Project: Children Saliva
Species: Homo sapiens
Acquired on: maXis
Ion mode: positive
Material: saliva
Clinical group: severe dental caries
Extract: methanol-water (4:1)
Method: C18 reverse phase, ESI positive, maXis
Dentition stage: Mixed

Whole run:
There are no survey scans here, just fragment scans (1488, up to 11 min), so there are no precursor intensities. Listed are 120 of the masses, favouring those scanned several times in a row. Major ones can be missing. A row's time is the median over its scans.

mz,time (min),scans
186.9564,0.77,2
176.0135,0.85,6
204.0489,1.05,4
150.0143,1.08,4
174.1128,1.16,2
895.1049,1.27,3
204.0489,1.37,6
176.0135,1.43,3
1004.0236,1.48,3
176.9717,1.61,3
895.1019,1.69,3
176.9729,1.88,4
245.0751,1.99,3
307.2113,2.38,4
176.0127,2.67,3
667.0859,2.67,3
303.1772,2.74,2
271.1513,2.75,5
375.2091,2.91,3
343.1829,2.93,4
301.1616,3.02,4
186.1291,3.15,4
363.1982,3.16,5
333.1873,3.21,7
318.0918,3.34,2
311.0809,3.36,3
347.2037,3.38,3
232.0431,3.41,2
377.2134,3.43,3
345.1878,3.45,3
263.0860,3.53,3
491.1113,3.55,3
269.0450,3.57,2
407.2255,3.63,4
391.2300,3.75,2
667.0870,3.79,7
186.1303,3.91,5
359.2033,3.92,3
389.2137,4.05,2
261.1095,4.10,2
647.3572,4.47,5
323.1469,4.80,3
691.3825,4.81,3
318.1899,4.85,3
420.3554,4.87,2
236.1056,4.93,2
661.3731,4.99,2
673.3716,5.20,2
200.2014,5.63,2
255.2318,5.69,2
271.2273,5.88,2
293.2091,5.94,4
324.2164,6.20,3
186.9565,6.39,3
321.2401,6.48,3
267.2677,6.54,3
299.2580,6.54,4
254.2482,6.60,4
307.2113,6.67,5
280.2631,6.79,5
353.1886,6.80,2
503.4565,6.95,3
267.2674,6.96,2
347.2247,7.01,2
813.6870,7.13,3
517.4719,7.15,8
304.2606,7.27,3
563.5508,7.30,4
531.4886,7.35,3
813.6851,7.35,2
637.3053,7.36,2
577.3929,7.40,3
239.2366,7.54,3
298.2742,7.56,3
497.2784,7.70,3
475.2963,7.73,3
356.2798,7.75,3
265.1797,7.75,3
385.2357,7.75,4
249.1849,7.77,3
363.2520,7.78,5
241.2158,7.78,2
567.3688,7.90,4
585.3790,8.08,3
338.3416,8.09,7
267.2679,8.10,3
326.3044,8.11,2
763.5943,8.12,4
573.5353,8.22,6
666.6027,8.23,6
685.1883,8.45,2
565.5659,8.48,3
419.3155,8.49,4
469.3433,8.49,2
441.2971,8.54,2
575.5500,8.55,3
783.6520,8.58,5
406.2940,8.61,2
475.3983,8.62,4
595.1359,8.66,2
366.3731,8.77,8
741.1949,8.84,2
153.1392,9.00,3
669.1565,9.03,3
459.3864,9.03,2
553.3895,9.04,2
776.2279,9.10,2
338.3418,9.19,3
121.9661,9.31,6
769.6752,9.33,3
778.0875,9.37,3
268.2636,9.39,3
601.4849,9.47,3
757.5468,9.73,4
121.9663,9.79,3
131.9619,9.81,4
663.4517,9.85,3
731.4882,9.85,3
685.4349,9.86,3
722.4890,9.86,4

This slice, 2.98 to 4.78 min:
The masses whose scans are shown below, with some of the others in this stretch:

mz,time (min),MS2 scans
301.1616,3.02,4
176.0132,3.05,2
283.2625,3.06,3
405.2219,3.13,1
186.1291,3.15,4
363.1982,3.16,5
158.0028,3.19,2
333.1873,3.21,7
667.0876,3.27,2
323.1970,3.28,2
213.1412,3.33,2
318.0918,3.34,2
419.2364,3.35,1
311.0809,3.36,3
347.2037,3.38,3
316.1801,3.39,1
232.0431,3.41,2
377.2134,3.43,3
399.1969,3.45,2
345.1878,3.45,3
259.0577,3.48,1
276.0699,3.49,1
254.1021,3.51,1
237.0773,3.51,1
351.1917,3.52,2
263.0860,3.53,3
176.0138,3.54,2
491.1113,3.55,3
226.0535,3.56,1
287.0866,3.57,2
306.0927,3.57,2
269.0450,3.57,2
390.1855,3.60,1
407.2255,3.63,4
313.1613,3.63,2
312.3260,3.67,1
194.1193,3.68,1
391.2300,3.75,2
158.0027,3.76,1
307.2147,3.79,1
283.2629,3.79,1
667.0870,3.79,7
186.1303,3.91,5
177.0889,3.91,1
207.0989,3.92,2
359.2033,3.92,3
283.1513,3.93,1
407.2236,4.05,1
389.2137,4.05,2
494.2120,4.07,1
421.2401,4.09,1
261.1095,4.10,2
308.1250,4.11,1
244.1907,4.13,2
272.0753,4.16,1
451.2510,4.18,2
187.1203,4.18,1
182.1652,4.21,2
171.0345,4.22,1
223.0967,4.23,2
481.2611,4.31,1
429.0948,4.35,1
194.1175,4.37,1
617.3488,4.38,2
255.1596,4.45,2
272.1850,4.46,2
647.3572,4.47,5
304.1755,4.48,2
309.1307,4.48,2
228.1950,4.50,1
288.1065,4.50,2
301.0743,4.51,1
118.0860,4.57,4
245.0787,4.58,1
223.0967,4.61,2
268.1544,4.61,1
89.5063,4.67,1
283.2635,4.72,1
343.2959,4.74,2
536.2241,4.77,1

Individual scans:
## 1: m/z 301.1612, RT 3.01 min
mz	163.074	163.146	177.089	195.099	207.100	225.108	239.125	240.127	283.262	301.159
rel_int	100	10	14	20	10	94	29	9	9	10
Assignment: Ion C11H21N6O4+, likely [M+H]+ of C11H20N6O4; structure open.
Peaks:
301.159 precursor
239.125 C9H15N6O2+
225.108 C8H13N6O2+
195.099 C7H11N6O+
177.089 C9H11N3O+•

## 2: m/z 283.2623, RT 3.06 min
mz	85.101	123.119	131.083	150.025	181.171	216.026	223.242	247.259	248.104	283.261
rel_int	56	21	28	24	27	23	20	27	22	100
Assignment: Precursor loses C2H4O2 to 223.242. By mass alone: 85.101 C6H13+.

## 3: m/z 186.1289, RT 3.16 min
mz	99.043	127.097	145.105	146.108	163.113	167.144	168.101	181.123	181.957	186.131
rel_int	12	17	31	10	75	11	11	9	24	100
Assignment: Not annotated.

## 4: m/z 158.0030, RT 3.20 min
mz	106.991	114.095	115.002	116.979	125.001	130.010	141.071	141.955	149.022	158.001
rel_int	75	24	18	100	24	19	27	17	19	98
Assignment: Likely inorganic or metal-containing ion. A better scan would help confirm this.

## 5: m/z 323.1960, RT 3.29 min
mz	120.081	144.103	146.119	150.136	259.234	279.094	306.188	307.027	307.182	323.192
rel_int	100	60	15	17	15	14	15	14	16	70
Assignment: By mass alone: 144.103 C7H14NO2+, 120.081 C8H10N+. Commonly read as 120.081 (phenylalanine immonium), though other structures fit.

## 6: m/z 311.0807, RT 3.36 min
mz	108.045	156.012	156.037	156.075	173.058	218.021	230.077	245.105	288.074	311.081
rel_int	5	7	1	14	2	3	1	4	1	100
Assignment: Ion formula C12H15N4O4S+; adduct and structure open. A better scan would help confirm this.

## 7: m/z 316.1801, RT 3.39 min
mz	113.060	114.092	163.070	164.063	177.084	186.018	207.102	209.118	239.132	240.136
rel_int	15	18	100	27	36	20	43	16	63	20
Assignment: By mass alone: 114.092 C6H12NO+.

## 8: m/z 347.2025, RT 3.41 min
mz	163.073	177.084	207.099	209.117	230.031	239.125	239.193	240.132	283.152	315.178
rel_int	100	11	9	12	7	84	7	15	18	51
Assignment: Tentatively COCNc1nc(N(COC)COC)nc(N(COC)COC)n1 (C13H26N6O5, [M+H]+).
Peaks:
315.178 C12H23N6O4+
283.152 C11H19N6O3+
240.132 C9H16N6O2+•
239.125 C11H17N3O3+•
163.073 C6H7N6+
Possible structures for C13H26N6O5 [M+H]+ (probability):
64% COCNc1nc(N(COC)COC)nc(N(COC)COC)n1
36% other

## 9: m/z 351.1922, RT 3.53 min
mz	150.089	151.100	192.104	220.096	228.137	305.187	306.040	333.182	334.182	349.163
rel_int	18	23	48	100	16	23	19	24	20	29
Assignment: Ion C18H27N2O5+, likely [M+H]+ of C18H26N2O5; structure open.
Peaks:
333.182 C18H25N2O4+
305.187 C17H25N2O3+
228.137 C15H18NO+
220.096 C12H14NO3+
151.100 C9H13NO+•
Possible structures for C18H26N2O5 [M+H]+ (probability):
18% COc1cc2c(cc1OC)CN(C(=O)NC(CC(C)C)C(=O)O)CC2
5% CCC(C)C(NC(=O)N1CCc2cc(OC)c(OC)cc2C1)C(=O)O
77% other

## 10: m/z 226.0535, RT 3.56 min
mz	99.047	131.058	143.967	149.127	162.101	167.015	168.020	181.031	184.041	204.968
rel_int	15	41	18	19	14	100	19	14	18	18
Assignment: Tentative composition C10H12NO3S+.

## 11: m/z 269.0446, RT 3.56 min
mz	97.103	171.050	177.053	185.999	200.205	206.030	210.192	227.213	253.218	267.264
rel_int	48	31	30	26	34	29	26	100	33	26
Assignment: No confident match or formula.

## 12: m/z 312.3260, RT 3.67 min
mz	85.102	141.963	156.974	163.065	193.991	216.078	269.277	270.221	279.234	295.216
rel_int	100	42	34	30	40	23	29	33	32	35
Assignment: Tentative composition C20H42NO+. Some main peaks are unassigned, so the spectrum may be mixed.

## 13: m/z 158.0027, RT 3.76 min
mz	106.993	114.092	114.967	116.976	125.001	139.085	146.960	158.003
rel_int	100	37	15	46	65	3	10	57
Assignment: Likely inorganic or metal-containing ion. A better scan would help confirm this.

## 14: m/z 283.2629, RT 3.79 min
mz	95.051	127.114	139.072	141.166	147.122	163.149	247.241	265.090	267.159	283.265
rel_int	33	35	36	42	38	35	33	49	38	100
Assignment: Precursor loses 2 H2O to 247.241.

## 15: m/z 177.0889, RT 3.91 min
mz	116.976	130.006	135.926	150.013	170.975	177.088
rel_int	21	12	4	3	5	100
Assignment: Tentative composition C7H9N6+. May be an in-source fragment.

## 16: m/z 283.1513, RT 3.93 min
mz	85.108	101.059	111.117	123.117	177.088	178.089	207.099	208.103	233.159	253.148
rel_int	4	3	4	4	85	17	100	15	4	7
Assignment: Tentative composition C11H19N6O3+. May be an in-source fragment.
Peaks:
207.099 C8H11N6O+
177.088 C7H9N6+

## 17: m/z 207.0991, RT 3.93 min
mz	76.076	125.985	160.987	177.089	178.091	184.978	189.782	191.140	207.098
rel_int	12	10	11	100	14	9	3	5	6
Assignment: Precursor loses CH2O to 177.089. By mass alone: 76.076 C3H10NO+.

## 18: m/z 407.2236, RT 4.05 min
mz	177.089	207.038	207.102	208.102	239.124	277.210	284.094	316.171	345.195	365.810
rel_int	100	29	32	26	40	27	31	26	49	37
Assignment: Tentative composition C15H31N6O7+. A better scan would help confirm this.

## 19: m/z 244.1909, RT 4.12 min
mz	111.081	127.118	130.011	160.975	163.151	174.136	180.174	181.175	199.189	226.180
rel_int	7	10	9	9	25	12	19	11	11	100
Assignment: Ion C13H26NO3+, likely [M+H]+ of C13H25NO3; structure open. A better scan would help confirm this.
Peaks:
226.180 C13H24NO2+
180.174 C12H22N+
111.081 C7H11O+

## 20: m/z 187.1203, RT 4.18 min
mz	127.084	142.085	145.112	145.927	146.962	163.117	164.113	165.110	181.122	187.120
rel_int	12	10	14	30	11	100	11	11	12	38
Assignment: Tentative composition C10H16N2Na+. Another ion of the same compound would help confirm this. Some main peaks are unassigned, so the spectrum may be mixed.

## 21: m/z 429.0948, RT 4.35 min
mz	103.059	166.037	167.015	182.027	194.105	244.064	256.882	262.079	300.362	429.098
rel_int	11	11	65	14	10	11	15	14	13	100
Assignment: Ranked ion formulas (unconfirmed): C18H19F2N2O6S+, score 0.18.

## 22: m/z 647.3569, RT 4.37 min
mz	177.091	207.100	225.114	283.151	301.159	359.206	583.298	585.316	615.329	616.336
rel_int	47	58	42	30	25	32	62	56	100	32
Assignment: Tentatively COCN(COC)c1nc(NCOCNc2nc(N(COC)COC)nc(N(COC)COC)n2)nc(N(COC)COC)n1 (C24H46N12O9, [M+H]+). A better scan would help confirm this.
Peaks:
616.336 C23H44N12O8+•
615.329 C23H43N12O8+
583.298 C23H39N10O8+
225.114 C13H13N4+
177.091 C11H13O2+
Possible structures for C24H46N12O9 [M+H]+ (probability):
50% COCN(COC)c1nc(NCOCNc2nc(N(COC)COC)nc(N(COC)COC)n2)nc(N(COC)COC)n1
50% other

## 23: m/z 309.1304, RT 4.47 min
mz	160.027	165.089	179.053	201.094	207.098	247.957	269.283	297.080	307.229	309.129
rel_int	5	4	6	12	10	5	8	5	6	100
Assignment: Tentative composition C14H22NaO6+. Another ion of the same compound would help confirm this.

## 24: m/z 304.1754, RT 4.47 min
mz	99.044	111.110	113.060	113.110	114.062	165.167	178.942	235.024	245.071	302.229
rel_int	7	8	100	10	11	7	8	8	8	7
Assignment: Tentative composition C14H26NO6+.
Peaks:
113.060 C6H9O2+
99.044 C5H7O2+

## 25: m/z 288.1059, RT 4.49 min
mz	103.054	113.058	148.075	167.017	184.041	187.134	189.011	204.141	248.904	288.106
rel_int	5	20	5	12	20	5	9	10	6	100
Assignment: Tentative composition C16H18NO2S+.

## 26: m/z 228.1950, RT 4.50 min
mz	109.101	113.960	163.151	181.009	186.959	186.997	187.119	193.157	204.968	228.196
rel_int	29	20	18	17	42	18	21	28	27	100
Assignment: Tentative composition C13H26NO2+. A better scan would help confirm this. Some main peaks are unassigned, so the spectrum may be mixed.

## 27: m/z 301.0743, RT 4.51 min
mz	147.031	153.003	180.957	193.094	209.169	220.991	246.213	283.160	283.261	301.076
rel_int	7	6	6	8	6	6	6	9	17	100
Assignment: Ion formula C18H15NaOP+; adduct and structure open. Another ion of the same compound would help confirm this.

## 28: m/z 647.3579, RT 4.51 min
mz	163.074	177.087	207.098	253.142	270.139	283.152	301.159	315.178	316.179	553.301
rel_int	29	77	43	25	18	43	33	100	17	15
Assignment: Tentatively COCN(COC)c1nc(NCOCNc2nc(N(COC)COC)nc(N(COC)COC)n2)nc(N(COC)COC)n1 (C24H46N12O9, [M+H]+). A better scan would help confirm this.
Peaks:
553.301 C19H41N10O9+
163.074 C6H7N6+
Possible structures for C24H46N12O9 [M+H]+ (probability):
51% COCN(COC)c1nc(NCOCNc2nc(N(COC)COC)nc(N(COC)COC)n2)nc(N(COC)COC)n1
49% other

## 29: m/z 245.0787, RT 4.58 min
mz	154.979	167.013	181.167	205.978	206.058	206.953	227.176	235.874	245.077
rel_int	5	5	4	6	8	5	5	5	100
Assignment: Tentative composition C12H14NaO4+.

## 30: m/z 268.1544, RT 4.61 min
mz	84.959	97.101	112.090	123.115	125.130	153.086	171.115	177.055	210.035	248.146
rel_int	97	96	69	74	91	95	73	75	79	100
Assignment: Tentative composition C14H22NO4+. A better scan would help confirm this.

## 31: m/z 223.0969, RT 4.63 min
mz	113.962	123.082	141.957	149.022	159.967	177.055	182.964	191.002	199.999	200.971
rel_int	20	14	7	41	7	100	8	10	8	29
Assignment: Ion C12H15O4+, likely [M+H]+ of C12H14O4; structure open.

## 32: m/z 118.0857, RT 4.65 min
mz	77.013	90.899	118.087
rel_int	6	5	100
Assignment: Tentative composition C5H12NO2+. A better scan would help confirm this.

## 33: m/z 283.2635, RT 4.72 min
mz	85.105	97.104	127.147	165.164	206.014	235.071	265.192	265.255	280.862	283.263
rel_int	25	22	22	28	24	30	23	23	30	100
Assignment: Tentative composition C18H35O2+.

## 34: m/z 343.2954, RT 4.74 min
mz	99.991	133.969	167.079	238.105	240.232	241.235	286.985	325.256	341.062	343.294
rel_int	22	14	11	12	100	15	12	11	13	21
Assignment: Ion formula C19H39N2O3+; adduct and structure open.

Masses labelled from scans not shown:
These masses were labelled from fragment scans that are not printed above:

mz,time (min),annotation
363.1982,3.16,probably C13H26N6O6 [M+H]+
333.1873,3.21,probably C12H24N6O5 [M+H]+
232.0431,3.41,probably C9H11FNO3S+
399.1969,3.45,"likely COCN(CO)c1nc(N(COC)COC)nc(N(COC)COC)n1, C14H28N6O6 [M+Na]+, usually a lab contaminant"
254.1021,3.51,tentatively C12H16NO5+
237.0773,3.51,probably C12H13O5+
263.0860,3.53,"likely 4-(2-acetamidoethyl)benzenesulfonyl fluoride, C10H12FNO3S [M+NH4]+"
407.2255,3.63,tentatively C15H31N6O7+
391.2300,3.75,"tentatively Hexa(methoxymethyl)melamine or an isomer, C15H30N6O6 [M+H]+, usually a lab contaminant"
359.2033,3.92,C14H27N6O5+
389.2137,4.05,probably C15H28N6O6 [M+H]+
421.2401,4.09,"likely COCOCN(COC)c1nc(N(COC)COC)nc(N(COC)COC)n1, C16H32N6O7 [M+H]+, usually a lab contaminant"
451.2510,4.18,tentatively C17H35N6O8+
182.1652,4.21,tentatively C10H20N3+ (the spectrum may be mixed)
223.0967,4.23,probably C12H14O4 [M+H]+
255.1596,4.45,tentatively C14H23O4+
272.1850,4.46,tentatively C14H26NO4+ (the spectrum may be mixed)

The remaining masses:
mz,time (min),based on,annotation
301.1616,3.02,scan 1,probably C11H20N6O4 [M+H]+
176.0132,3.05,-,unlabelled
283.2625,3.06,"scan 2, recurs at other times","unlabelled (perhaps background, or a peak's tail)"
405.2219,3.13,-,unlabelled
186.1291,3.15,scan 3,unlabelled
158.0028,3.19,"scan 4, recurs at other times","probably an inorganic or metal-containing ion (perhaps background, or a peak's tail)"
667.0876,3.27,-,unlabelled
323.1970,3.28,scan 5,unlabelled
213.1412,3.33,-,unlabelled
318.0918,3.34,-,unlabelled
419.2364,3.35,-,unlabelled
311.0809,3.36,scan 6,probably C12H15N4O4S+
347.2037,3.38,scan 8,"tentatively COCNc1nc(N(COC)COC)nc(N(COC)COC)n1, C13H26N6O5 [M+H]+, usually a lab contaminant"
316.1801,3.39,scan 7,unlabelled
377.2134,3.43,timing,"probably [M+H]+ of the molecule that gives 399.1969 (likely COCN(CO)c1nc(N(COC)COC)nc(N(COC)COC)n1), usually a lab contaminant"
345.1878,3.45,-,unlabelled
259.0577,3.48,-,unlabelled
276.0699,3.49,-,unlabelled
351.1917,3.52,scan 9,probably C18H26N2O5 [M+H]+
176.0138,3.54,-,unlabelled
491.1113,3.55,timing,probably [2M+H]+ of the molecule that gives 263.0860 (likely 4-(2-acetamidoethyl)benzenesulfonyl fluoride)
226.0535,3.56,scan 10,tentatively C10H12NO3S+
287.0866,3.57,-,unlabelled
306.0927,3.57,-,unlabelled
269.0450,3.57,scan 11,unlabelled
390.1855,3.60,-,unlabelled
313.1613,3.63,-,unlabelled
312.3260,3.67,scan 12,tentatively C20H42NO+ (the spectrum may be mixed)
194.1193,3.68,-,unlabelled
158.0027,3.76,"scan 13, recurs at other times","probably an inorganic or metal-containing ion (perhaps background, or a peak's tail)"
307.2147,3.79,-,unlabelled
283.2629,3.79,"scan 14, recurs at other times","unlabelled (perhaps background, or a peak's tail)"
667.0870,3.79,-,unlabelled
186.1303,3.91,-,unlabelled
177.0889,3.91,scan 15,tentatively C7H9N6+
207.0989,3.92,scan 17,unlabelled
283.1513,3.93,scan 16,tentatively C11H19N6O3+
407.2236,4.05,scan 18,tentatively C15H31N6O7+
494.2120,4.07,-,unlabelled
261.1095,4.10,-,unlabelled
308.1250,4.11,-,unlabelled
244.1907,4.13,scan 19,probably C13H25NO3 [M+H]+
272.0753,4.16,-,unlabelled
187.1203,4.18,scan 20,tentatively C10H16N2Na+ (the spectrum may be mixed)
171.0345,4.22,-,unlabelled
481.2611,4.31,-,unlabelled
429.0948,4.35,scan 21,unlabelled
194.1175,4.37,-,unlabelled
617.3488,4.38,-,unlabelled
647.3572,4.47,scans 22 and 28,"tentatively COCN(COC)c1nc(NCOCNc2nc(N(COC)COC)nc(N(COC)COC)n2)nc(N(COC)COC)n1, C24H46N12O9 [M+H]+, usually a lab contaminant"
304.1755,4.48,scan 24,tentatively C14H26NO6+
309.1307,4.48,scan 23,tentatively C14H22NaO6+
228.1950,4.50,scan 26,tentatively C13H26NO2+ (the spectrum may be mixed)
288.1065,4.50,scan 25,tentatively C16H18NO2S+
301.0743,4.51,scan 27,probably C18H15NaOP+
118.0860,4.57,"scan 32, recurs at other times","tentatively C5H12NO2+ (perhaps background, or a peak's tail)"
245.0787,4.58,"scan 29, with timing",probably [M+Na]+ of the molecule that gives 223.0967 (C12H14O4)
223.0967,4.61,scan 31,probably C12H14O4 [M+H]+
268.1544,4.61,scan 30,tentatively C14H22NO4+
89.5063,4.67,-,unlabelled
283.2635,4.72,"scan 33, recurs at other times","tentatively C18H35O2+ (perhaps background, or a peak's tail)"
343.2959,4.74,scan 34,probably C19H39N2O3+
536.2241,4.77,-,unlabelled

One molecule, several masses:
- At 3.45 min, 2 masses probably come from one molecule, likely COCN(CO)c1nc(N(COC)COC)nc(N(COC)COC)n1 (C14H28N6O6), usually a lab contaminant: 399.1969 [M+Na]+ and 377.2134 [M+H]+.
- At 3.53 min, 2 masses probably come from one molecule, likely 4-(2-acetamidoethyl)benzenesulfonyl fluoride (C10H12FNO3S): 263.0860 [M+NH4]+ and 491.1113 [2M+H]+.
- At 4.61 min, 2 masses probably come from one molecule, C12H14O4: 223.0967 [M+H]+ and 245.0787 [M+Na]+.